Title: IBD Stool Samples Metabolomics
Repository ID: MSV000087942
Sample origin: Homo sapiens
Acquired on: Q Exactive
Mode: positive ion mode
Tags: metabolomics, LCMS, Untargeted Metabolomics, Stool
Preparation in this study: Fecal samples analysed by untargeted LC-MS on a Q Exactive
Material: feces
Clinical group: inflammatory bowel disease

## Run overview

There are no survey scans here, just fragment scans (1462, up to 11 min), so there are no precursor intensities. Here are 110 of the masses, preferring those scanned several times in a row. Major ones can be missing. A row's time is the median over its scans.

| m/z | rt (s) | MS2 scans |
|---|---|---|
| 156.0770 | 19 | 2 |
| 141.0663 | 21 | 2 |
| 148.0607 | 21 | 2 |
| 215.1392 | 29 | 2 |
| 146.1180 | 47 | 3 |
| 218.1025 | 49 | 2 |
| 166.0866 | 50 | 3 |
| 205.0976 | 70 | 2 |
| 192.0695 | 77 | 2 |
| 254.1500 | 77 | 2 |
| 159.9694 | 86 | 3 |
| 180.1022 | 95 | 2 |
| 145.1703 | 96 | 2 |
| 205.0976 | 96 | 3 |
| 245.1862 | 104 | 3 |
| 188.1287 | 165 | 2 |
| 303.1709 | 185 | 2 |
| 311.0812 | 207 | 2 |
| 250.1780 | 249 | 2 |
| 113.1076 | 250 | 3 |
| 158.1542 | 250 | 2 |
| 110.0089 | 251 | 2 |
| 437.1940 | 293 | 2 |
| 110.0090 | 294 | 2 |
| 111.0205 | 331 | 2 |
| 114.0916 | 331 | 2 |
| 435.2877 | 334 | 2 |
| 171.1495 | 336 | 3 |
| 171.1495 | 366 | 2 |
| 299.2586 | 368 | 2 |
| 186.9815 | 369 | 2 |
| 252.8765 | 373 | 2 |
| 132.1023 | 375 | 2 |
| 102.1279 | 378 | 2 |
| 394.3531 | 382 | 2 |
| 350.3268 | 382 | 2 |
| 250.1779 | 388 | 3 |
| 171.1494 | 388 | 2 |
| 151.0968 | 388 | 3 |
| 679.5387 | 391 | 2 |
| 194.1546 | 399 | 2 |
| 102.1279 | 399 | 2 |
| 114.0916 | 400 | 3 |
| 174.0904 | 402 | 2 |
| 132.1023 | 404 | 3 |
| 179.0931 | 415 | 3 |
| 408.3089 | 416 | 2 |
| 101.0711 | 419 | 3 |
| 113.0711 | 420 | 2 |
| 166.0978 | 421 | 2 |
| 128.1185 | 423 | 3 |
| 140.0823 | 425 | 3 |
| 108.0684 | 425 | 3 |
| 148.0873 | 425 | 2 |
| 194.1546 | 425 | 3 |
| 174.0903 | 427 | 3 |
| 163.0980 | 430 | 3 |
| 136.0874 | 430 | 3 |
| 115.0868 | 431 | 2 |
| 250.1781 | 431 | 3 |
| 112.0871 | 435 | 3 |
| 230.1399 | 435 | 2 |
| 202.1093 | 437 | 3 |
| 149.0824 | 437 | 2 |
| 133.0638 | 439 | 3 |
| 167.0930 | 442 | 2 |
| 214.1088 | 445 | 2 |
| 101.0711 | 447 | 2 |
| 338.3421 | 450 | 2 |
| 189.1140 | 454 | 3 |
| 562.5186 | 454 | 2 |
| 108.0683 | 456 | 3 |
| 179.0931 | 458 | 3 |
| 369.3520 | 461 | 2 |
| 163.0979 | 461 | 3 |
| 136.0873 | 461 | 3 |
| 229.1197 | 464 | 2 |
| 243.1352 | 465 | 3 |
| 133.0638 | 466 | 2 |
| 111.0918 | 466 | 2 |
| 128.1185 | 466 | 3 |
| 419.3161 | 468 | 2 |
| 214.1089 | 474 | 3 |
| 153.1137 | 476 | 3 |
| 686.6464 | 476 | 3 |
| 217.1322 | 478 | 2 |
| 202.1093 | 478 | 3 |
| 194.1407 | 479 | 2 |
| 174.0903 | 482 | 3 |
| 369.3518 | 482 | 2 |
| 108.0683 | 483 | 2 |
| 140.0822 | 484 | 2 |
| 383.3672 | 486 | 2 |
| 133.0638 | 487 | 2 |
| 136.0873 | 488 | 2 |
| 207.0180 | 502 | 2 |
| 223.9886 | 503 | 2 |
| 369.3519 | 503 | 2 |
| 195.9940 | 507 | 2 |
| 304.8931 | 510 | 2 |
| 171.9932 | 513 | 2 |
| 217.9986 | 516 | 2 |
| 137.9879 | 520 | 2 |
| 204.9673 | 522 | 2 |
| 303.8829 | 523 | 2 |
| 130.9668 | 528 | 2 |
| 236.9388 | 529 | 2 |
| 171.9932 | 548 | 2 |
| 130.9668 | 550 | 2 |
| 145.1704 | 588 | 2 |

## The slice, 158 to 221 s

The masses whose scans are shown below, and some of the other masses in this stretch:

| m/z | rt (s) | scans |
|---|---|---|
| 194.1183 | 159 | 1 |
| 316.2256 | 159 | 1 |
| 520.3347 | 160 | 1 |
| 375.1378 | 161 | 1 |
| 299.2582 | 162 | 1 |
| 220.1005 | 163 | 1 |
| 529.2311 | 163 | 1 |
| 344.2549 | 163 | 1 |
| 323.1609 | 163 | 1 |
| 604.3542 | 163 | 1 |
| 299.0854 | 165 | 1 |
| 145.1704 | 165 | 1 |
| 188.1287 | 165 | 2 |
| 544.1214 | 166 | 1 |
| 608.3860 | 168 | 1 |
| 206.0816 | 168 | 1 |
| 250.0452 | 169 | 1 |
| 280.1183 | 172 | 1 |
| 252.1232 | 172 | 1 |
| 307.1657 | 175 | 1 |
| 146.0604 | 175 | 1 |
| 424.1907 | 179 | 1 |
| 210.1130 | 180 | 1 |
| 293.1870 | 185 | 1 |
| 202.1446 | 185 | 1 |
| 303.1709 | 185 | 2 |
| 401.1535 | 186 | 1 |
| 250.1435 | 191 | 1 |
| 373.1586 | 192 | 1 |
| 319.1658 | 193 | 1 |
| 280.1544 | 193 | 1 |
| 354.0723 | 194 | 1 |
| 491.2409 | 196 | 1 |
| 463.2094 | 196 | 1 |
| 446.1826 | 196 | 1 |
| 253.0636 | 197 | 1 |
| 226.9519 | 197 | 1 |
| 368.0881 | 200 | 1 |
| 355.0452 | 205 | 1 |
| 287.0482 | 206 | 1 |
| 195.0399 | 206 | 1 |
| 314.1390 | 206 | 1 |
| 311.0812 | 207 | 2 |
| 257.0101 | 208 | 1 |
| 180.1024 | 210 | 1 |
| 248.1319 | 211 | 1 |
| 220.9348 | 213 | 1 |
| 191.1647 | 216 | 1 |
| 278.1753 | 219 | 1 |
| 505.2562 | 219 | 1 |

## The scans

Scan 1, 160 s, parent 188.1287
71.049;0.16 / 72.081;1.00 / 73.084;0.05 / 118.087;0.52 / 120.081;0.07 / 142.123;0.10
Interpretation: C9H18NO3+; most likely C9H17NO3 as [M+H]+. No structure assigned. Class: Carboxylic acids and derivatives.
Assigned peaks:
- 71.049: C4H7O+ (C5H11NO2 lost)
- 72.081: C4H10N+ (C5H8O3 lost)
- 118.087: C5H12NO2+ (C4H6O lost)
- 120.081: C8H10N+
- 142.123: C8H16NO+ (CH2O2 lost)
Possible structures for C9H17NO3 [M+H]+ (probability):
- 2-(butanoylamino)pentanoic acid, CCCC(=O)NC(CCC)C(=O)O, p=0.06
- 3-methyl-2-(2-methylpropanoylamino)butanoic acid, CC(C)C(=O)NC(C(=O)O)C(C)C, p=0.06
- Val-C4:0, CCCC(=O)NC(C(=O)O)C(C)C (in silico), p=0.04
- something else, p=0.84

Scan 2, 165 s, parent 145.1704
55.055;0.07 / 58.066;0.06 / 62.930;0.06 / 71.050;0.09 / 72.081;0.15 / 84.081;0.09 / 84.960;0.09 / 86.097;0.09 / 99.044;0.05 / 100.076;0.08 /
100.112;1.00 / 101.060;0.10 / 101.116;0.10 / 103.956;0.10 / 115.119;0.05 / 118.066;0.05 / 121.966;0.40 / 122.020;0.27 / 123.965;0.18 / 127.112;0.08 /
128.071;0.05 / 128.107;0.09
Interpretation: C8H21N2+; most likely C8H20N2 as [M+H]+. No structure assigned. Class: Organonitrogen compounds.
Assigned peaks:
- 55.055: C4H7+
- 58.066: C3H8N+ (C5H13N lost)
- 72.081: C4H10N+ (C4H11N lost)
- 86.097: C5H12N+ (C3H9N lost)
- 100.112: C6H14N+ (C2H7N lost)
Possible structures for C8H20N2 [M+H]+ (probability):
- N,N'-diethylbutane-1,4-diamine, CCNCCCCNCC, p=0.32
- something else, p=0.68

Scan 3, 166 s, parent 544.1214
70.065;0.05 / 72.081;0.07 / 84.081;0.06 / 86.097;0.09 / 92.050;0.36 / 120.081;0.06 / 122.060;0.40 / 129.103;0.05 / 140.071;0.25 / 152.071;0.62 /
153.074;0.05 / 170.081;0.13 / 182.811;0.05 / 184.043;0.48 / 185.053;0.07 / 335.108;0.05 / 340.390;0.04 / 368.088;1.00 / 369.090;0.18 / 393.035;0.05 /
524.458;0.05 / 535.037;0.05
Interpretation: Small ions: 170.081 C8H12NO3+, 152.071 C8H10NO2+, 140.071 C7H10NO2+, 122.060 C7H8NO+, 120.081 C8H10N+, 92.050 C6H6N+, 86.097 C5H12N+, 84.081 C5H10N+, 72.081 C4H10N+, 70.065 C4H8N+. Candidate ion formulas, none certain: C25H26N3O7S2+ 0.23.

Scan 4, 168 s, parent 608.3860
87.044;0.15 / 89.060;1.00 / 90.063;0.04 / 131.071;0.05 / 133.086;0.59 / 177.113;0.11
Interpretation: C26H54O14, [M+NH4]+: HO-PEG13-OH or an isomer (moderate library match). OCCOCCOCCOCCOCCOCCOCCOCCOCCOCCOCCOCCOCCO.
Assigned peaks:
- 87.044: C4H7O2+
- 89.060: C4H9O2+
- 133.086: C6H13O3+
- 177.113: C8H17O4+

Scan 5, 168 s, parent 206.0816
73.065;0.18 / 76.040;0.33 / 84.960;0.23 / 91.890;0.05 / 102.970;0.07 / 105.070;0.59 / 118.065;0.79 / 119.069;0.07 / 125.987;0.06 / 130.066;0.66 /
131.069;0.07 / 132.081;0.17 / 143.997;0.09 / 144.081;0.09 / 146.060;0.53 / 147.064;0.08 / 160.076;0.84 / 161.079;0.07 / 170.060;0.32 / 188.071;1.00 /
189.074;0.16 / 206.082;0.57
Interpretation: C11H11NO3, [M+H]+: Indolelactic acid or an isomer (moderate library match). OC(=O)C(O)Cc1c[nH]c2ccccc12.
Assigned peaks:
- 118.065: C8H8N+ (C3H4O3 lost)
- 130.066: C9H8N+ (C2H4O3 lost)
- 132.081: C9H10N+ (C2H2O3 lost)
- 144.081: C10H10N+ (CH2O3 lost)
- 146.060: C9H8NO+ (C2H4O2 lost)
- 160.076: C10H10NO+ (CH2O2 lost)
- 170.060: C11H8NO+ (2 H2O lost)
- 188.071: C11H10NO2+ (H2O lost)
- 206.082: C11H12NO3+ precursor

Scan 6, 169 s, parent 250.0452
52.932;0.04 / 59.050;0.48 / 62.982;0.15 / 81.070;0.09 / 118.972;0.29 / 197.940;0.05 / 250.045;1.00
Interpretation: Appears at about the same time as scan 5, and together they fit one molecule, C11H11NO3, as [M+H]+ there and [M+2Na-H]+ here. From this scan alone: Small ions: 59.050 C3H7O+.

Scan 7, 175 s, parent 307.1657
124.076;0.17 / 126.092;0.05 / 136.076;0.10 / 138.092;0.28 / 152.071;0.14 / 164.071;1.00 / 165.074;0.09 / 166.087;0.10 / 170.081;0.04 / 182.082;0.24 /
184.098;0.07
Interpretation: The ion is C16H23N2O4+.
Assigned peaks:
- 124.076: C7H10NO+ (C9H13NO3 lost)
- 126.092: C7H12NO+ (C9H11NO3 lost)
- 136.076: C8H10NO+ (C8H13NO3 lost)
- 138.092: C8H12NO+ (C8H11NO3 lost)
- 152.071: C8H10NO2+ (C8H13NO2 lost)
- 164.071: C9H10NO2+ (C7H13NO2 lost)
- 166.087: C9H12NO2+ (C7H11NO2 lost)
- 170.081: C8H12NO3+ (C8H11NO lost)
- 182.082: C9H12NO3+ (C7H11NO lost)
- 184.098: C9H14NO3+ (C7H9NO lost)

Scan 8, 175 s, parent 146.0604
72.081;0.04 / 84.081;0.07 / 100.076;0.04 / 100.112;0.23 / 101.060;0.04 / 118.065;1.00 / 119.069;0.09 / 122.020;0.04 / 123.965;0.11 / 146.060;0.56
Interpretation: The ion is C9H8NO+. Class: Indoles and derivatives.
Assigned peaks:
- 118.065: C8H8N+ (CO lost)
- 146.060: C9H8NO+ precursor

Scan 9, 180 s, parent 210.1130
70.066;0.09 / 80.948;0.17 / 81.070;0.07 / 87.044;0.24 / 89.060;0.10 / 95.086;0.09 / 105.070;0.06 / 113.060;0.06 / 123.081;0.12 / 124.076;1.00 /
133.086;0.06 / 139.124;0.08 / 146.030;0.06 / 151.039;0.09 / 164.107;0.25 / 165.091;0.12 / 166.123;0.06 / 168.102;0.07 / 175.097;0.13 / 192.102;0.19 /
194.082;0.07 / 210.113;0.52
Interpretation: The ion is C11H16NO3+.
Assigned peaks:
- 70.066: C4H8N+ (C7H8O3 lost)
- 81.070: C6H9+ (C5H7NO3 lost)
- 87.044: C4H7O2+ (C7H9NO lost)
- 95.086: C7H11+ (C4H5NO3 lost)
- 105.070: C8H9+ (C3H7NO3 lost)
- 113.060: C6H9O2+ (C5H7NO lost)
- 123.081: C8H11O+ (C3H5NO2 lost)
- 124.076: C7H10NO+ (C4H6O2 lost)
- 151.039: C8H7O3+ (C3H9N lost)
- 164.107: C10H14NO+ (CH2O2 lost)
- 165.091: C10H13O2+ (CH3NO lost)
- 166.123: C10H16NO+ (CO2 lost)
- 168.102: C9H14NO2+ (C2H2O lost)
- 192.102: C11H14NO2+ (H2O lost)
- 194.082: C10H12NO3+ (CH4 lost)
- 210.113: C11H16NO3+ precursor

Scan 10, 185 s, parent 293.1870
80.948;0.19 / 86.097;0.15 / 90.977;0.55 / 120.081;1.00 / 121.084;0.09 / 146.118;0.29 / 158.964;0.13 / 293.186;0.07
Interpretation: C16H25N2O3+; most likely C16H24N2O3 as [M+H]+. No structure assigned. Class: Carboxylic acids and derivatives.
Assigned peaks:
- 86.097: C5H12N+
- 120.081: C8H10N+ (C8H15NO3 lost)
- 146.118: C7H16NO2+ (C9H9NO lost)
- 293.186: C16H25N2O3+ precursor
Possible structures for C16H24N2O3 [M+H]+ (probability):
- COC(=O)C(CC(C)C)NC(=O)C(N)Cc1ccccc1, p=0.35
- something else, p=0.65

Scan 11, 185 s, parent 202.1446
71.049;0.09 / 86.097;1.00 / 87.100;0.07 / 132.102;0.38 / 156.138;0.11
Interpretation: C10H20NO3+; most likely C10H19NO3 as [M+H]+. No structure assigned. Class: Carboxylic acids and derivatives.
Assigned peaks:
- 71.049: C4H7O+ (C6H13NO2 lost)
- 86.097: C5H12N+ (C5H8O3 lost)
- 132.102: C6H14NO2+ (C4H6O lost)
- 156.138: C9H18NO+ (CH2O2 lost)

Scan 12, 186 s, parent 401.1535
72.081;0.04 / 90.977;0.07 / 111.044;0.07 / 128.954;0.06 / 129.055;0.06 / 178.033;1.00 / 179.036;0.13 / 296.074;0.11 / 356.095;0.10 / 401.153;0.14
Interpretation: [M+H]+ of C21H24N2O4S; best candidate, uncertain: CC(=O)OC1C(=O)N(CCN(C)C)c2ccccc2SC1c1ccc(O)cc1. Class: Benzothiazepines.
Assigned peaks:
- 72.081: C4H10N+
- 111.044: C6H7O2+
- 129.055: C6H9O3+
- 178.033: C9H8NOS+
- 296.074: C17H14NO2S+ (C4H11NO2 lost)
- 356.095: C19H18NO4S+ (C2H7N lost)
- 401.153: C21H25N2O4S+ precursor
Possible structures for C21H24N2O4S [M+H]+ (probability):
- CC(=O)OC1C(=O)N(CCN(C)C)c2ccccc2SC1c1ccc(O)cc1, p=0.53
- N-Desmethyl Diltiazem, CNCCN1C(=O)C(OC(C)=O)C(c2ccc(OC)cc2)Sc2ccccc21, p=0.13
- something else, p=0.34

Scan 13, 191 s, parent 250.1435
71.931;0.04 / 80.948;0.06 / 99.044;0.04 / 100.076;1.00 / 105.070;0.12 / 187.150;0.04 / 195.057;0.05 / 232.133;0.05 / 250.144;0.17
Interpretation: Tentative composition C14H20NO3+.
Assigned peaks:
- 99.044: C5H7O2+ (C9H13NO lost)
- 100.076: C5H10NO+ (C9H10O2 lost)
- 105.070: C8H9+ (C6H11NO3 lost)
- 232.133: C14H18NO2+ (H2O lost)
- 250.144: C14H20NO3+ precursor

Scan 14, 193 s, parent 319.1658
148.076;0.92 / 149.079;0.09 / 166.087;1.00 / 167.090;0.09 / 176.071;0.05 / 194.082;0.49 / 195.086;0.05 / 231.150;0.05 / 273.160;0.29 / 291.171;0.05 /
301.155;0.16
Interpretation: C17H23N2O4+; most likely C17H22N2O4 as [M+H]+. No structure assigned.
Assigned peaks:
- 148.076: C9H10NO+ (C8H13NO3 lost)
- 166.087: C9H12NO2+ (C8H11NO2 lost)
- 176.071: C10H10NO2+ (C7H13NO2 lost)
- 194.082: C10H12NO3+ (C7H11NO lost)
- 231.150: C14H19N2O+ (C3H4O3 lost)
- 273.160: C16H21N2O2+ (CH2O2 lost)
- 291.171: C16H23N2O3+ (CO lost)
- 301.155: C17H21N2O3+ (H2O lost)

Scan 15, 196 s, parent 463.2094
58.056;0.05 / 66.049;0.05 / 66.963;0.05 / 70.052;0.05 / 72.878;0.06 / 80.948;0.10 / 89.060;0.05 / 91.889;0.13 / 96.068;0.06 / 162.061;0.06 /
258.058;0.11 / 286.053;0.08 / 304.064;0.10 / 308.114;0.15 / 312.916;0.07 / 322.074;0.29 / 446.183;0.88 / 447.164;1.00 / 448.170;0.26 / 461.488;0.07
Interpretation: C24H27N6O4+; most likely C24H23N5O4 as [M+NH4]+. No structure assigned. Much of the strong signal is not assigned to this ion.

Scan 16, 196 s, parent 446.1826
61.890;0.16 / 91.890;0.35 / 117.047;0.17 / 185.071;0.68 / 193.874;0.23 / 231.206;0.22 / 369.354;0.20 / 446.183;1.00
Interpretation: Appears at about the same time as scan 15, and the two masses fit one molecule, C24H23N5O4, as [M+NH4]+ there and [M+H]+ here. The ion is then C24H24N5O4+.

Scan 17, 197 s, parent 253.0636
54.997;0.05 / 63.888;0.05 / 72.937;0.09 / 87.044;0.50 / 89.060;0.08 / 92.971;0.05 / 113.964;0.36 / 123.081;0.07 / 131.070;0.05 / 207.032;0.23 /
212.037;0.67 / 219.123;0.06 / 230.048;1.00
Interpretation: Probably not a sample metabolite as such: iron adduct ion, FeC10H17N2O2+.

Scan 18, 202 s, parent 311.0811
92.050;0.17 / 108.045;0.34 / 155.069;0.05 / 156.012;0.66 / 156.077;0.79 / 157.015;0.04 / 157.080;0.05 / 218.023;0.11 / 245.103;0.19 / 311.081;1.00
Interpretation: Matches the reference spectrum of Sulfadimethoxine. Formula C12H14N4O4S, ion [M+H]+, structure COc1cc(NS(=O)(=O)c2ccc(N)cc2)nc(OC)n1. The spectrum does not separate it from Sulfadoxine (COc1ncnc(NS(=O)(=O)c2ccc(N)cc2)c1OC).
Assigned peaks:
- 92.050: C6H6N+
- 108.045: C6H6NO+
- 156.012: C6H6NO2S+ (C6H9N3O2 lost)
- 156.077: C6H10N3O2+ (C6H5NO2S lost)
- 218.023: C6H8N3O4S+ (C6H7N lost)
- 245.103: C12H13N4O2+ (H2O2S lost)
- 311.081: C12H15N4O4S+ precursor

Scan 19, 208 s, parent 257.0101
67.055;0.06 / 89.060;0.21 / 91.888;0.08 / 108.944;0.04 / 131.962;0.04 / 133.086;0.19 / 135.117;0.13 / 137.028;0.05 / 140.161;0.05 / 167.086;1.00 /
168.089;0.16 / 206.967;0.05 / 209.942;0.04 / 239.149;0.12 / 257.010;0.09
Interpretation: Small ions: 67.055 C5H7+.

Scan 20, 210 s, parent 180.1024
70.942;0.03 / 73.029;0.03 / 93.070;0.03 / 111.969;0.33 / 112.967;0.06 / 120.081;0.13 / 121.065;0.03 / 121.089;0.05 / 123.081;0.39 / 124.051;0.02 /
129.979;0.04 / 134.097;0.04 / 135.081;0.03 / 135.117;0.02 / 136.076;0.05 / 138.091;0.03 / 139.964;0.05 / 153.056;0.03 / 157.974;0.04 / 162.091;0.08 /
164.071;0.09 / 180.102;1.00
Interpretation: The ion is C10H14NO2+.
Assigned peaks:
- 73.029: C3H5O2+ (C7H9N lost)
- 93.070: C7H9+ (C3H5NO2 lost)
- 120.081: C8H10N+ (C2H4O2 lost)
- 121.065: C8H9O+ (C2H5NO lost)
- 121.089: C8H11N+•
- 123.081: C8H11O+ (C2H3NO lost)
- 134.097: C9H12N+ (CH2O2 lost)
- 135.081: C9H11O+ (CH3NO lost)
- 136.076: C8H10NO+ (C2H4O lost)
- 138.091: C8H12NO+ (C2H2O lost)
- 162.091: C10H12NO+ (H2O lost)
- 164.071: C9H10NO2+ (CH4 lost)
- 180.102: C10H14NO2+ precursor

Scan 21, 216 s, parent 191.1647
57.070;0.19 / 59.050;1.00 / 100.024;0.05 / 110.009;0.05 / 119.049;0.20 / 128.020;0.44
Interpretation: C10H23O3+; most likely C10H22O3 as [M+H]+. No structure assigned. Class: Organooxygen compounds.
Assigned peaks:
- 57.070: C4H9+ (C6H14O3 lost)
- 59.050: C3H7O+ (C7H16O2 lost)
Possible structures for C10H22O3 [M+H]+ (probability):
- 1-(1-butoxypropan-2-yloxy)propan-2-ol, CCCCOCC(C)OCC(C)O, p=0.27
- 2-(2-butoxypropoxy)propan-1-ol, CCCCOC(C)COC(C)CO, p=0.05
- 3-(3-butoxypropoxy)propan-1-ol, CCCCOCCCOCCCO (in silico), p=0.03
- 1-(2-butoxypropoxy)propan-2-ol, CCCCOC(C)COCC(C)O, p=0.03
- something else, p=0.62

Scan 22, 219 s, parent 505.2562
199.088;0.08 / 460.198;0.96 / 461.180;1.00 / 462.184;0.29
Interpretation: Tentative composition C27H33N6O4+. Much of the strong signal is not assigned to this ion.

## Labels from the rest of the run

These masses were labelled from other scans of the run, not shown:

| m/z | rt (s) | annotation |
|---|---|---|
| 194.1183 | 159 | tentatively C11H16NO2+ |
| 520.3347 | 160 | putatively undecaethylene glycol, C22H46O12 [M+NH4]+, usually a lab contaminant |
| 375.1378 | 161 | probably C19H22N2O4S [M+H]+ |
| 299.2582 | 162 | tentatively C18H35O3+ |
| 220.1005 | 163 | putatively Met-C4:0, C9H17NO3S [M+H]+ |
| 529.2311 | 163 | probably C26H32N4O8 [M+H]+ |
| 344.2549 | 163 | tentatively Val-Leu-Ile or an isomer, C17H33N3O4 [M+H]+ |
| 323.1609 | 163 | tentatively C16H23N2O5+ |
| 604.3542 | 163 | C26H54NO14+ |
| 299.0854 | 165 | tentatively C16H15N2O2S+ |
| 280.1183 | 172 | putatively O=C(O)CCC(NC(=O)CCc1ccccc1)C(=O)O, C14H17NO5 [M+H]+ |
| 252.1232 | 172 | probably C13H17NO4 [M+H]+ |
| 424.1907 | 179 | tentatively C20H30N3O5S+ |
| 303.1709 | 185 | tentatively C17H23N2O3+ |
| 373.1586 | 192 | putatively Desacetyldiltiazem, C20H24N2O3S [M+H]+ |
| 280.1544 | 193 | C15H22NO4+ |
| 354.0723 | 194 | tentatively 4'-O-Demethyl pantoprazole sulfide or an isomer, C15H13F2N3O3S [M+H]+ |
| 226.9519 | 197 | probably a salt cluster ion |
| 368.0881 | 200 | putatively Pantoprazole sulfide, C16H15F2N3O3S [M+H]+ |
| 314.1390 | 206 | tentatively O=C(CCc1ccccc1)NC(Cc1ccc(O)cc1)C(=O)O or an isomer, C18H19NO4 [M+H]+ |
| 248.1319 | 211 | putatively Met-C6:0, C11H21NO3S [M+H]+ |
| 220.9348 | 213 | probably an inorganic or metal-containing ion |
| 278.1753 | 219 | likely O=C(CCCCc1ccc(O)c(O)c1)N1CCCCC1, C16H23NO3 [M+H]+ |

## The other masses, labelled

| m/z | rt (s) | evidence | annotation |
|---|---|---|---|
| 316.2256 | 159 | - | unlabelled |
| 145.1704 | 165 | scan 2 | probably C8H20N2 [M+H]+ |
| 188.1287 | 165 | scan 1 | probably C9H17NO3 [M+H]+ |
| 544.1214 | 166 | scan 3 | unlabelled |
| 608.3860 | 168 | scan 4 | tentatively HO-PEG13-OH or an isomer, C26H54O14 [M+NH4]+, usually a lab contaminant |
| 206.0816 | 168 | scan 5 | tentatively Indolelactic acid or an isomer, C11H11NO3 [M+H]+ |
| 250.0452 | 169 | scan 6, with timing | probably [M+2Na-H]+ of the molecule that gives 206.0816 (tentatively Indolelactic acid or an isomer) |
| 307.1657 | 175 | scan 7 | C16H23N2O4+ |
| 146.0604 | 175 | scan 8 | C9H8NO+ |
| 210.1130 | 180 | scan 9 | C11H16NO3+ |
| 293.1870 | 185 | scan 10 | probably C16H24N2O3 [M+H]+ |
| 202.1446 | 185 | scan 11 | probably C10H19NO3 [M+H]+ |
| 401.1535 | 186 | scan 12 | tentatively CC(=O)OC1C(=O)N(CCN(C)C)c2ccccc2SC1c1ccc(O)cc1, C21H24N2O4S [M+H]+ |
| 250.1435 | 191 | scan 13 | tentatively C14H20NO3+ |
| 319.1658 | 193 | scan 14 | probably C17H22N2O4 [M+H]+ |
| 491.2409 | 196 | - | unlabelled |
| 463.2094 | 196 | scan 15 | probably C24H23N5O4 [M+NH4]+ (the spectrum may be mixed) |
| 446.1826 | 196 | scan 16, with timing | probably [M+H]+ of the molecule that gives 463.2094 (C24H23N5O4) |
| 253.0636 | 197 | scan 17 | probably an iron adduct ion |
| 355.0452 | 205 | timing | probably [M+2Na-H]+ of the molecule that gives 311.0812 (putatively Sulfadimethoxine or an isomer), often an added standard |
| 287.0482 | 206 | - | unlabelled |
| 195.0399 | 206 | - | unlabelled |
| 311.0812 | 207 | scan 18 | putatively Sulfadimethoxine or an isomer, C12H14N4O4S [M+H]+, often an added standard |
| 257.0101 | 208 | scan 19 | unlabelled |
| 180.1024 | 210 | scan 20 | C10H14NO2+ |
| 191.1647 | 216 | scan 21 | probably C10H22O3 [M+H]+ |
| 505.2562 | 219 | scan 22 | tentatively C27H33N6O4+ (the spectrum may be mixed) |

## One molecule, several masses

- At 168 s, 2 masses probably come from one molecule, tentatively Indolelactic acid or an isomer (C11H11NO3): 206.0816 [M+H]+ and 250.0452 [M+2Na-H]+.
- At 196 s, 2 masses probably come from one molecule, C24H23N5O4: 463.2094 [M+NH4]+ and 446.1826 [M+H]+.
- At 207 s, 2 masses probably come from one molecule, putatively Sulfadimethoxine or an isomer (C12H14N4O4S), often an added standard: 311.0812 [M+H]+ and 355.0452 [M+2Na-H]+.